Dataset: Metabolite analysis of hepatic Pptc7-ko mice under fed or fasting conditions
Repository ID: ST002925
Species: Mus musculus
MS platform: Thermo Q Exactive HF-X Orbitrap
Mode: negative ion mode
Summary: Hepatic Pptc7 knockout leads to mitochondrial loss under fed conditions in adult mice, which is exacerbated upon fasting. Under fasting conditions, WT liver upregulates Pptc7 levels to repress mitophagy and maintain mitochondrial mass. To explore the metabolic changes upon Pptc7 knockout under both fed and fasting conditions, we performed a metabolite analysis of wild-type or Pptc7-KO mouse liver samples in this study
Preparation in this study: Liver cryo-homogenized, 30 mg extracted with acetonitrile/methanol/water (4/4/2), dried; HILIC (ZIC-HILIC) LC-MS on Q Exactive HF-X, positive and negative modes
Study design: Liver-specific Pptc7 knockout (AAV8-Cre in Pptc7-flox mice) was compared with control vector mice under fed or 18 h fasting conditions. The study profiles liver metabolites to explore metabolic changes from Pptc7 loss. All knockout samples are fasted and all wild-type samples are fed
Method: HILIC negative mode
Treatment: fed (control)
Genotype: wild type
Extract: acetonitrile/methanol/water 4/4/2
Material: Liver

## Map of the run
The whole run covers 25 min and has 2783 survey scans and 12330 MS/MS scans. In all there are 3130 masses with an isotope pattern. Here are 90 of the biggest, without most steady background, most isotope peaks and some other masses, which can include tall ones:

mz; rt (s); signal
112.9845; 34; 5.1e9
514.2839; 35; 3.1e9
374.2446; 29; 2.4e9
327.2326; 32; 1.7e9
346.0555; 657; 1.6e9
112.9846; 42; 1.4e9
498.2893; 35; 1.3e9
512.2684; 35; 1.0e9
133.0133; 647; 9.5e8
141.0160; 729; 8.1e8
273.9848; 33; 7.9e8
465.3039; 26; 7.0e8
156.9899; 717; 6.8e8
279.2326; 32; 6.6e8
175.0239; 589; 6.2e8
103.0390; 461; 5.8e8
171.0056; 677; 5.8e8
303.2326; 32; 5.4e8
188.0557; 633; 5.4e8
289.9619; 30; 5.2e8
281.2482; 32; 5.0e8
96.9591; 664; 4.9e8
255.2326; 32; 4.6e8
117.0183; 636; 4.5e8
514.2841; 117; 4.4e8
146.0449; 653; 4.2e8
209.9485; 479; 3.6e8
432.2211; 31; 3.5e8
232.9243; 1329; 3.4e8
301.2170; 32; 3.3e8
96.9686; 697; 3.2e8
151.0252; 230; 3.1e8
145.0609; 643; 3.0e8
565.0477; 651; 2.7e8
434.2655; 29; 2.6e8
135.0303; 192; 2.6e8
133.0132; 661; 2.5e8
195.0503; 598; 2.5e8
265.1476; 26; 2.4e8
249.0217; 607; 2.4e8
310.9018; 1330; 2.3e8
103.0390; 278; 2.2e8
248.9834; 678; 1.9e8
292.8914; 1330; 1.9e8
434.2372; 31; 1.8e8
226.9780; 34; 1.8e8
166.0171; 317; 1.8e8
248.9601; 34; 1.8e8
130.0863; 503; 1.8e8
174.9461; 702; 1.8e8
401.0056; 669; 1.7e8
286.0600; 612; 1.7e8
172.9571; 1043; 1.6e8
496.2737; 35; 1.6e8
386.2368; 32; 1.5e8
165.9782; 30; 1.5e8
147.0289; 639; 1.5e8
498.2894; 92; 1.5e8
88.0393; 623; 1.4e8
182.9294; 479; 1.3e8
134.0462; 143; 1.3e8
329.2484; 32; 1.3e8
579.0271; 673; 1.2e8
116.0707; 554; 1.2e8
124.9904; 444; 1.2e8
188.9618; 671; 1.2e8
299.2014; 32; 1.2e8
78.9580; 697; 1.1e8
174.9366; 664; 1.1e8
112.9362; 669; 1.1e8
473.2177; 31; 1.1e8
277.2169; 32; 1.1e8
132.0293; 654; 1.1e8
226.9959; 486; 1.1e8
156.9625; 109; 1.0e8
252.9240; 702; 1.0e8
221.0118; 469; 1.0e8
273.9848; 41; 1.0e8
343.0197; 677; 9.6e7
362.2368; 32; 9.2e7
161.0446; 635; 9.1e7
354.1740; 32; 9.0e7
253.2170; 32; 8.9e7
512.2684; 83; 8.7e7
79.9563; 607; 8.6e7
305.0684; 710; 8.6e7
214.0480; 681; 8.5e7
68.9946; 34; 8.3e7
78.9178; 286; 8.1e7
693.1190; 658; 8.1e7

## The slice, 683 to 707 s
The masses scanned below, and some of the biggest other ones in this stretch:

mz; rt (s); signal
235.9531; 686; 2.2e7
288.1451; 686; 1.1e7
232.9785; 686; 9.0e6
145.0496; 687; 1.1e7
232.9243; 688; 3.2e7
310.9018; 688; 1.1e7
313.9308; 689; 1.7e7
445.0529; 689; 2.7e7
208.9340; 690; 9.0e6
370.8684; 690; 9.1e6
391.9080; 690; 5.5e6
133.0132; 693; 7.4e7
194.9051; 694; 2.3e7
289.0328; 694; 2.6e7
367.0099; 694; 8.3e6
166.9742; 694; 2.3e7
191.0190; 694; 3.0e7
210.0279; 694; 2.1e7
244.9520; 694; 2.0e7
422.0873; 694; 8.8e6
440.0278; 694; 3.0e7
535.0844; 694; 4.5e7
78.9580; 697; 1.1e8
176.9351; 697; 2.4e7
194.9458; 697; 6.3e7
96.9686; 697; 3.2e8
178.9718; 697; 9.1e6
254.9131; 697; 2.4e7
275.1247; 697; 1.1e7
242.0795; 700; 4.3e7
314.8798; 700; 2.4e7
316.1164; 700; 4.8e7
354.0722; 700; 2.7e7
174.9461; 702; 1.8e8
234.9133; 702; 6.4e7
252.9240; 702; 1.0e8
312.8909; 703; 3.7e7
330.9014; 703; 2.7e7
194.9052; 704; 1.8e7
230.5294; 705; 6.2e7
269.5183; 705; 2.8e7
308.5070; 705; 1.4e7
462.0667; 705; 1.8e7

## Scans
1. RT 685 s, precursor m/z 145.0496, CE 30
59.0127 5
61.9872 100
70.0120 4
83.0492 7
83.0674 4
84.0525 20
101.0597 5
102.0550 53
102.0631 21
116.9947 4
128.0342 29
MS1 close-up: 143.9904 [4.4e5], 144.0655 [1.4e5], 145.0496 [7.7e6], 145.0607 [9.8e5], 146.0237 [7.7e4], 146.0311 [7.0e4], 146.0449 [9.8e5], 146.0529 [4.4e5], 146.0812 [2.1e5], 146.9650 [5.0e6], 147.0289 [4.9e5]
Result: Composition C6H9O4-; not identified further. A better scan would help confirm this. Some main peaks are unassigned, so the spectrum may be mixed.

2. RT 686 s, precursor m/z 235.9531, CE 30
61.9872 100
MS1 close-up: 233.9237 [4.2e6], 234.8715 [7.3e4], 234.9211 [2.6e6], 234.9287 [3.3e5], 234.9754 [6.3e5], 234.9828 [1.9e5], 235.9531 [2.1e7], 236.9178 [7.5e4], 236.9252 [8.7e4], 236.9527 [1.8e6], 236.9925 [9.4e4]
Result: Likely inorganic or metal-containing ion. A better scan would help confirm this. Confidence 0.78.

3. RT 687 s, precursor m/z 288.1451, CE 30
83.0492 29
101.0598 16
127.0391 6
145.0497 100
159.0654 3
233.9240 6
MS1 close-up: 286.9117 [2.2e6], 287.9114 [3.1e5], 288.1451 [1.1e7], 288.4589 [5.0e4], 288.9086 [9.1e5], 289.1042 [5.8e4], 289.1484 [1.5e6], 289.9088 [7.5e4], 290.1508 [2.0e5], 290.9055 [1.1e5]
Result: Tentatively the lipid CAR 6:1;O2 (C13H23NO6, [M-H]-). Confidence 0.67.
Fragment ions:
145.0497 = C6H9O4-
127.0391 = C6H7O3-
101.0598 = C5H9O2-
83.0492 = C5H7O-

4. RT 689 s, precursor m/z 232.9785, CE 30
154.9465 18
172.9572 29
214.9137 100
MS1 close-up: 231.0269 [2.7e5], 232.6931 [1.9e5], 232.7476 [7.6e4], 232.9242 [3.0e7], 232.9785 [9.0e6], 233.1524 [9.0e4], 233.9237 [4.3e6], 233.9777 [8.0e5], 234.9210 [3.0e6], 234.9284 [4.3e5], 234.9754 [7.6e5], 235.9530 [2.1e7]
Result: Likely inorganic or metal-containing ion. Confidence 0.80. The spectrum may be mixed.

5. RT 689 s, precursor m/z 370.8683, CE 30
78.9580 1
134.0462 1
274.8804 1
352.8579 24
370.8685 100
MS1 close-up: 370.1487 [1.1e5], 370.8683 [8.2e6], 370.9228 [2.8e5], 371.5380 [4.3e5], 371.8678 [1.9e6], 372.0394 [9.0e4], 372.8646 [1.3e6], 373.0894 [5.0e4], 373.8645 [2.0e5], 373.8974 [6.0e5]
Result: Likely inorganic or metal-containing ion. A better scan would help confirm this. Confidence 0.78.

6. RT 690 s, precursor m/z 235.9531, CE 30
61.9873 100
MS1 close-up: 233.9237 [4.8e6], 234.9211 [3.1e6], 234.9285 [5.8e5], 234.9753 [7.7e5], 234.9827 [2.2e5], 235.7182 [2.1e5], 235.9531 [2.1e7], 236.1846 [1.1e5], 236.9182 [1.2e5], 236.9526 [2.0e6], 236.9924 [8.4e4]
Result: Likely inorganic or metal-containing ion. A better scan would help confirm this. Confidence 0.78.

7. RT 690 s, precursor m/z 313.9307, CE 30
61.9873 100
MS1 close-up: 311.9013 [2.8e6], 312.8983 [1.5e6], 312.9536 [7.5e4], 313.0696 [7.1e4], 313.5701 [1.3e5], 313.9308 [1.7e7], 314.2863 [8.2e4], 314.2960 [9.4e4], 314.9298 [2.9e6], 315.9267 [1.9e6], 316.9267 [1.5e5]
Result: Likely inorganic or metal-containing ion. Confidence 0.80.

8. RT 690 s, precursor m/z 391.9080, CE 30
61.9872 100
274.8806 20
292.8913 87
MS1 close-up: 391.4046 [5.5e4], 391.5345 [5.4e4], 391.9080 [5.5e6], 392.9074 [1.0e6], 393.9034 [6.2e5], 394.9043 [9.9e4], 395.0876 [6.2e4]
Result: Likely inorganic or metal-containing ion. Confidence 0.80.

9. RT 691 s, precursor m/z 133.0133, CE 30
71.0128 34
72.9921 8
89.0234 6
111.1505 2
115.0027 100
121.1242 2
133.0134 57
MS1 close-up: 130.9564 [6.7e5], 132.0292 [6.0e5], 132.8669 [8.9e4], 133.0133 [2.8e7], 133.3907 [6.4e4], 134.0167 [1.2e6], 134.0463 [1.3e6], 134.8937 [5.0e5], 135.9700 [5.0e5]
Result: Likely Malic acid, O=C(O)CC(O)C(=O)O or a close isomer (C4H6O5, [M-H]-). Confidence 0.82.
Chance of each structure for C4H6O5 [M-H]-:
36% Malic acid, O=C(O)CC(O)C(=O)O
9% 2,3-dihydroxy-4-oxobutanoic acid, O=CC(O)C(O)C(=O)O
8% 2,4,4-trihydroxybut-3-enoic acid, O=C(O)C(O)C=C(O)O
4% 3,4,4-trihydroxybut-2-enoic acid, O=C(O)C=C(O)C(O)O
43% not listed
Fragment ions:
133.0134 = C4H5O5- (precursor)
115.0027 = C4H3O4-
89.0234 = C3H5O3-
72.9921 = C2HO3-
71.0128 = C3H3O2-

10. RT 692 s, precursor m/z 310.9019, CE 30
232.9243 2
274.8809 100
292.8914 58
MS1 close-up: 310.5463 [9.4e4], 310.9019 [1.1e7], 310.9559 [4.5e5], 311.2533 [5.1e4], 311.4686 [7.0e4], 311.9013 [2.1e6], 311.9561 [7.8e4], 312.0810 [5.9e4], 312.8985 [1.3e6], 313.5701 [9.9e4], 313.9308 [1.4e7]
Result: Likely inorganic or metal-containing ion. A better scan would help confirm this. Confidence 0.78.

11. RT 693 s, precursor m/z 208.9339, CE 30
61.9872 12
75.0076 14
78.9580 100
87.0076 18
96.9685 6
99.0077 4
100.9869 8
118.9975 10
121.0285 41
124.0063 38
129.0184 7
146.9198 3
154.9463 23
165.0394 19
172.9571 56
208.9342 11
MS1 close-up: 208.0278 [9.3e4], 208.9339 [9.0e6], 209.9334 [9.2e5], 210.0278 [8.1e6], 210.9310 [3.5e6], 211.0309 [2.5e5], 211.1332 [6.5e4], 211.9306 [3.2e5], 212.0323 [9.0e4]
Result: Precursor loses HCl to 172.9571.

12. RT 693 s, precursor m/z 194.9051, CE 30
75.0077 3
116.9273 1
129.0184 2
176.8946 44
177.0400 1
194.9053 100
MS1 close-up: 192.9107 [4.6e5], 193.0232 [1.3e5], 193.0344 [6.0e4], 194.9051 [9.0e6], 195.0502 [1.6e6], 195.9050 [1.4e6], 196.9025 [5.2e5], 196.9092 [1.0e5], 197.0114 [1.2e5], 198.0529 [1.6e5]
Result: Likely inorganic or metal-containing ion. A better scan would help confirm this. Confidence 0.78.

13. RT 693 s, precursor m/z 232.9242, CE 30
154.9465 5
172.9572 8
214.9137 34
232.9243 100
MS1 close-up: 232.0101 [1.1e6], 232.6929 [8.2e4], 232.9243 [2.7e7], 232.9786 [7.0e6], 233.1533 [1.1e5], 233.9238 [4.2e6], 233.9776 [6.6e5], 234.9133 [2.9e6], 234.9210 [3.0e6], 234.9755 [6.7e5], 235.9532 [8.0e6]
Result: Likely inorganic or metal-containing ion. Confidence 0.80.

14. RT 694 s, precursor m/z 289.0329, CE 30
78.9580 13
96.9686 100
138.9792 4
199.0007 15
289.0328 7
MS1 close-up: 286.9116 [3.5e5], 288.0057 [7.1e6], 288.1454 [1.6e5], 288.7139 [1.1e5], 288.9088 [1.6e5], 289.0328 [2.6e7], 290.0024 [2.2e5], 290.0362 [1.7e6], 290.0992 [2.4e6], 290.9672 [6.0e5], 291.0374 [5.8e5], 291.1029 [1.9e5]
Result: Tentatively Sedoheptulose 7-phosphate, O=C(CO)C(O)C(O)C(O)C(O)COP(=O)(O)O (C7H15O10P, [M-H]-). Confidence 0.55. Class: Organooxygen compounds.
Chance of each structure for C7H15O10P [M-H]-:
55% Sedoheptulose 7-phosphate, O=C(CO)C(O)C(O)C(O)C(O)COP(=O)(O)O
5% O=P(O)(O)OCC1OC(O)(CO)C(O)C(O)C1O
40% not listed
Fragment ions:
289.0328 = C7H14O10P- (precursor)
199.0007 = C4H8O7P-
138.9792 = C2H4O5P-
96.9686 = H2O4P-
78.9580 = O3P-

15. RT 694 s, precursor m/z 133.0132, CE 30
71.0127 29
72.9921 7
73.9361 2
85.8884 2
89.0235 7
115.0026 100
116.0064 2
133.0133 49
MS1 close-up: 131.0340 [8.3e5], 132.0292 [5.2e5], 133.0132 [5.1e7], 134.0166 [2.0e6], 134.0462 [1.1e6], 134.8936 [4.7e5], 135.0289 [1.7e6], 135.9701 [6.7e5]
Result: Likely Malic acid, O=C(O)CC(O)C(=O)O or a close isomer (C4H6O5, [M-H]-). Confidence 0.82.
Chance of each structure for C4H6O5 [M-H]-:
36% Malic acid, O=C(O)CC(O)C(=O)O
9% 2,3-dihydroxy-4-oxobutanoic acid, O=CC(O)C(O)C(=O)O
8% 2,4,4-trihydroxybut-3-enoic acid, O=C(O)C(O)C=C(O)O
4% 3,4,4-trihydroxybut-2-enoic acid, O=C(O)C=C(O)C(O)O
43% not listed
Fragment ions:
133.0133 = C4H5O5- (precursor)
115.0026 = C4H3O4-
89.0235 = C3H5O3-
72.9921 = C2HO3-
71.0127 = C3H3O2-

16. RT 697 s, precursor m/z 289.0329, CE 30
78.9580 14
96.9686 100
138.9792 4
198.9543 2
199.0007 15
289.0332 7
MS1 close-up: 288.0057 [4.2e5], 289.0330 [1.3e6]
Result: Tentatively Sedoheptulose 7-phosphate, O=C(CO)C(O)C(O)C(O)C(O)COP(=O)(O)O (C7H15O10P, [M-H]-). Confidence 0.55. Class: Organooxygen compounds.
Chance of each structure for C7H15O10P [M-H]-:
55% Sedoheptulose 7-phosphate, O=C(CO)C(O)C(O)C(O)C(O)COP(=O)(O)O
5% O=P(O)(O)OCC1OC(O)(CO)C(O)C(O)C1O
40% not listed
Fragment ions:
289.0332 = C7H14O10P- (precursor)
199.0007 = C4H8O7P-
138.9792 = C2H4O5P-
96.9686 = H2O4P-
78.9580 = O3P-

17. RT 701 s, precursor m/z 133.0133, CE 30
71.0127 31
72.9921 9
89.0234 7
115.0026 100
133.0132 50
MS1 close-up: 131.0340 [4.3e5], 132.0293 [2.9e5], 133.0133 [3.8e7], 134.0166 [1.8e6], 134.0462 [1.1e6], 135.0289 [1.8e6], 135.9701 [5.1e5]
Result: Likely Malic acid, O=C(O)CC(O)C(=O)O or a close isomer (C4H6O5, [M-H]-). Confidence 0.82.
Chance of each structure for C4H6O5 [M-H]-:
36% Malic acid, O=C(O)CC(O)C(=O)O
9% 2,3-dihydroxy-4-oxobutanoic acid, O=CC(O)C(O)C(=O)O
8% 2,4,4-trihydroxybut-3-enoic acid, O=C(O)C(O)C=C(O)O
4% 3,4,4-trihydroxybut-2-enoic acid, O=C(O)C=C(O)C(O)O
43% not listed
Fragment ions:
133.0132 = C4H5O5- (precursor)
115.0026 = C4H3O4-
89.0234 = C3H5O3-
72.9921 = C2HO3-
71.0127 = C3H3O2-

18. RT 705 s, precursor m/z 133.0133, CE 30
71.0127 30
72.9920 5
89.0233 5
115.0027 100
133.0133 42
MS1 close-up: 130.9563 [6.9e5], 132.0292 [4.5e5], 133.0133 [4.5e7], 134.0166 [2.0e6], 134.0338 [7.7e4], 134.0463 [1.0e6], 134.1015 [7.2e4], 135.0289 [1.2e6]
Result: Likely Malic acid, O=C(O)CC(O)C(=O)O or a close isomer (C4H6O5, [M-H]-). Confidence 0.82.
Chance of each structure for C4H6O5 [M-H]-:
36% Malic acid, O=C(O)CC(O)C(=O)O
9% 2,3-dihydroxy-4-oxobutanoic acid, O=CC(O)C(O)C(=O)O
8% 2,4,4-trihydroxybut-3-enoic acid, O=C(O)C(O)C=C(O)O
4% 3,4,4-trihydroxybut-2-enoic acid, O=C(O)C=C(O)C(O)O
43% not listed
Fragment ions:
133.0133 = C4H5O5- (precursor)
115.0027 = C4H3O4-
89.0233 = C3H5O3-
72.9920 = C2HO3-
71.0127 = C3H3O2-

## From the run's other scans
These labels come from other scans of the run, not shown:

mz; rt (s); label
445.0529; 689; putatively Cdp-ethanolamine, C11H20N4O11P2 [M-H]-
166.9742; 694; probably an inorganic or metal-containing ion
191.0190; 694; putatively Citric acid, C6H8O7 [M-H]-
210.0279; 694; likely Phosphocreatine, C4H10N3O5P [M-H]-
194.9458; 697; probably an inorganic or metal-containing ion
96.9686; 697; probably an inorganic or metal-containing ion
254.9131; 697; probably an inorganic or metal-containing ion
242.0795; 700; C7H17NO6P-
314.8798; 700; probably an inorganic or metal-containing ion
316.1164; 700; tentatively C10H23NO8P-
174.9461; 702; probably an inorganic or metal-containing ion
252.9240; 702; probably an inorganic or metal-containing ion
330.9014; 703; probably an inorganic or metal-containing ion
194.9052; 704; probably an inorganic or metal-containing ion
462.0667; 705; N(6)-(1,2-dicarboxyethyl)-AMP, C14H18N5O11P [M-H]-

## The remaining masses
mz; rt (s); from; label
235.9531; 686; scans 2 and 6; probably an inorganic or metal-containing ion
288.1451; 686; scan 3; tentatively CAR 6:1;O2, C13H23NO6 [M-H]-
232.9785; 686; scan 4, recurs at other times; probably an inorganic or metal-containing ion (perhaps background, or a peak's tail)
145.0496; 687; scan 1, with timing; C6H9O4-, probably an in-source fragment of the molecule that gives 288.1451 (tentatively CAR 6:1;O2)
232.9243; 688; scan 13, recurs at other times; probably an inorganic or metal-containing ion (perhaps background, or a peak's tail)
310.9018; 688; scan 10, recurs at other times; probably an inorganic or metal-containing ion (perhaps background, or a peak's tail)
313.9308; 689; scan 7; probably an inorganic or metal-containing ion
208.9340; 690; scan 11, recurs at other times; unassigned (perhaps background, or a peak's tail)
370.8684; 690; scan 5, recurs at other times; probably an inorganic or metal-containing ion (perhaps background, or a peak's tail)
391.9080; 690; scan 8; probably an inorganic or metal-containing ion
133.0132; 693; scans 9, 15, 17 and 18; likely Malic acid or an isomer, C4H6O5 [M-H]-
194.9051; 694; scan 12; probably an inorganic or metal-containing ion
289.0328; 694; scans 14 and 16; tentatively Sedoheptulose 7-phosphate, C7H15O10P [M-H]-
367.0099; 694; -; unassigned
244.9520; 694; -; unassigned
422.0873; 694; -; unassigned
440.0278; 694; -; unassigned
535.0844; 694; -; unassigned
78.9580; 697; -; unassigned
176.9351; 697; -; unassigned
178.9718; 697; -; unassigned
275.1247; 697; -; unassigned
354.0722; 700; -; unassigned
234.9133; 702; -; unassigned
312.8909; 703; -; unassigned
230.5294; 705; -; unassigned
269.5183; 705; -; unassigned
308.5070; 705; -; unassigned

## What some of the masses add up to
- At 686 s, 2 masses probably come from one molecule, tentatively CAR 6:1;O2 (C13H23NO6): 288.1451 [M-H]- and 145.0496 fragment.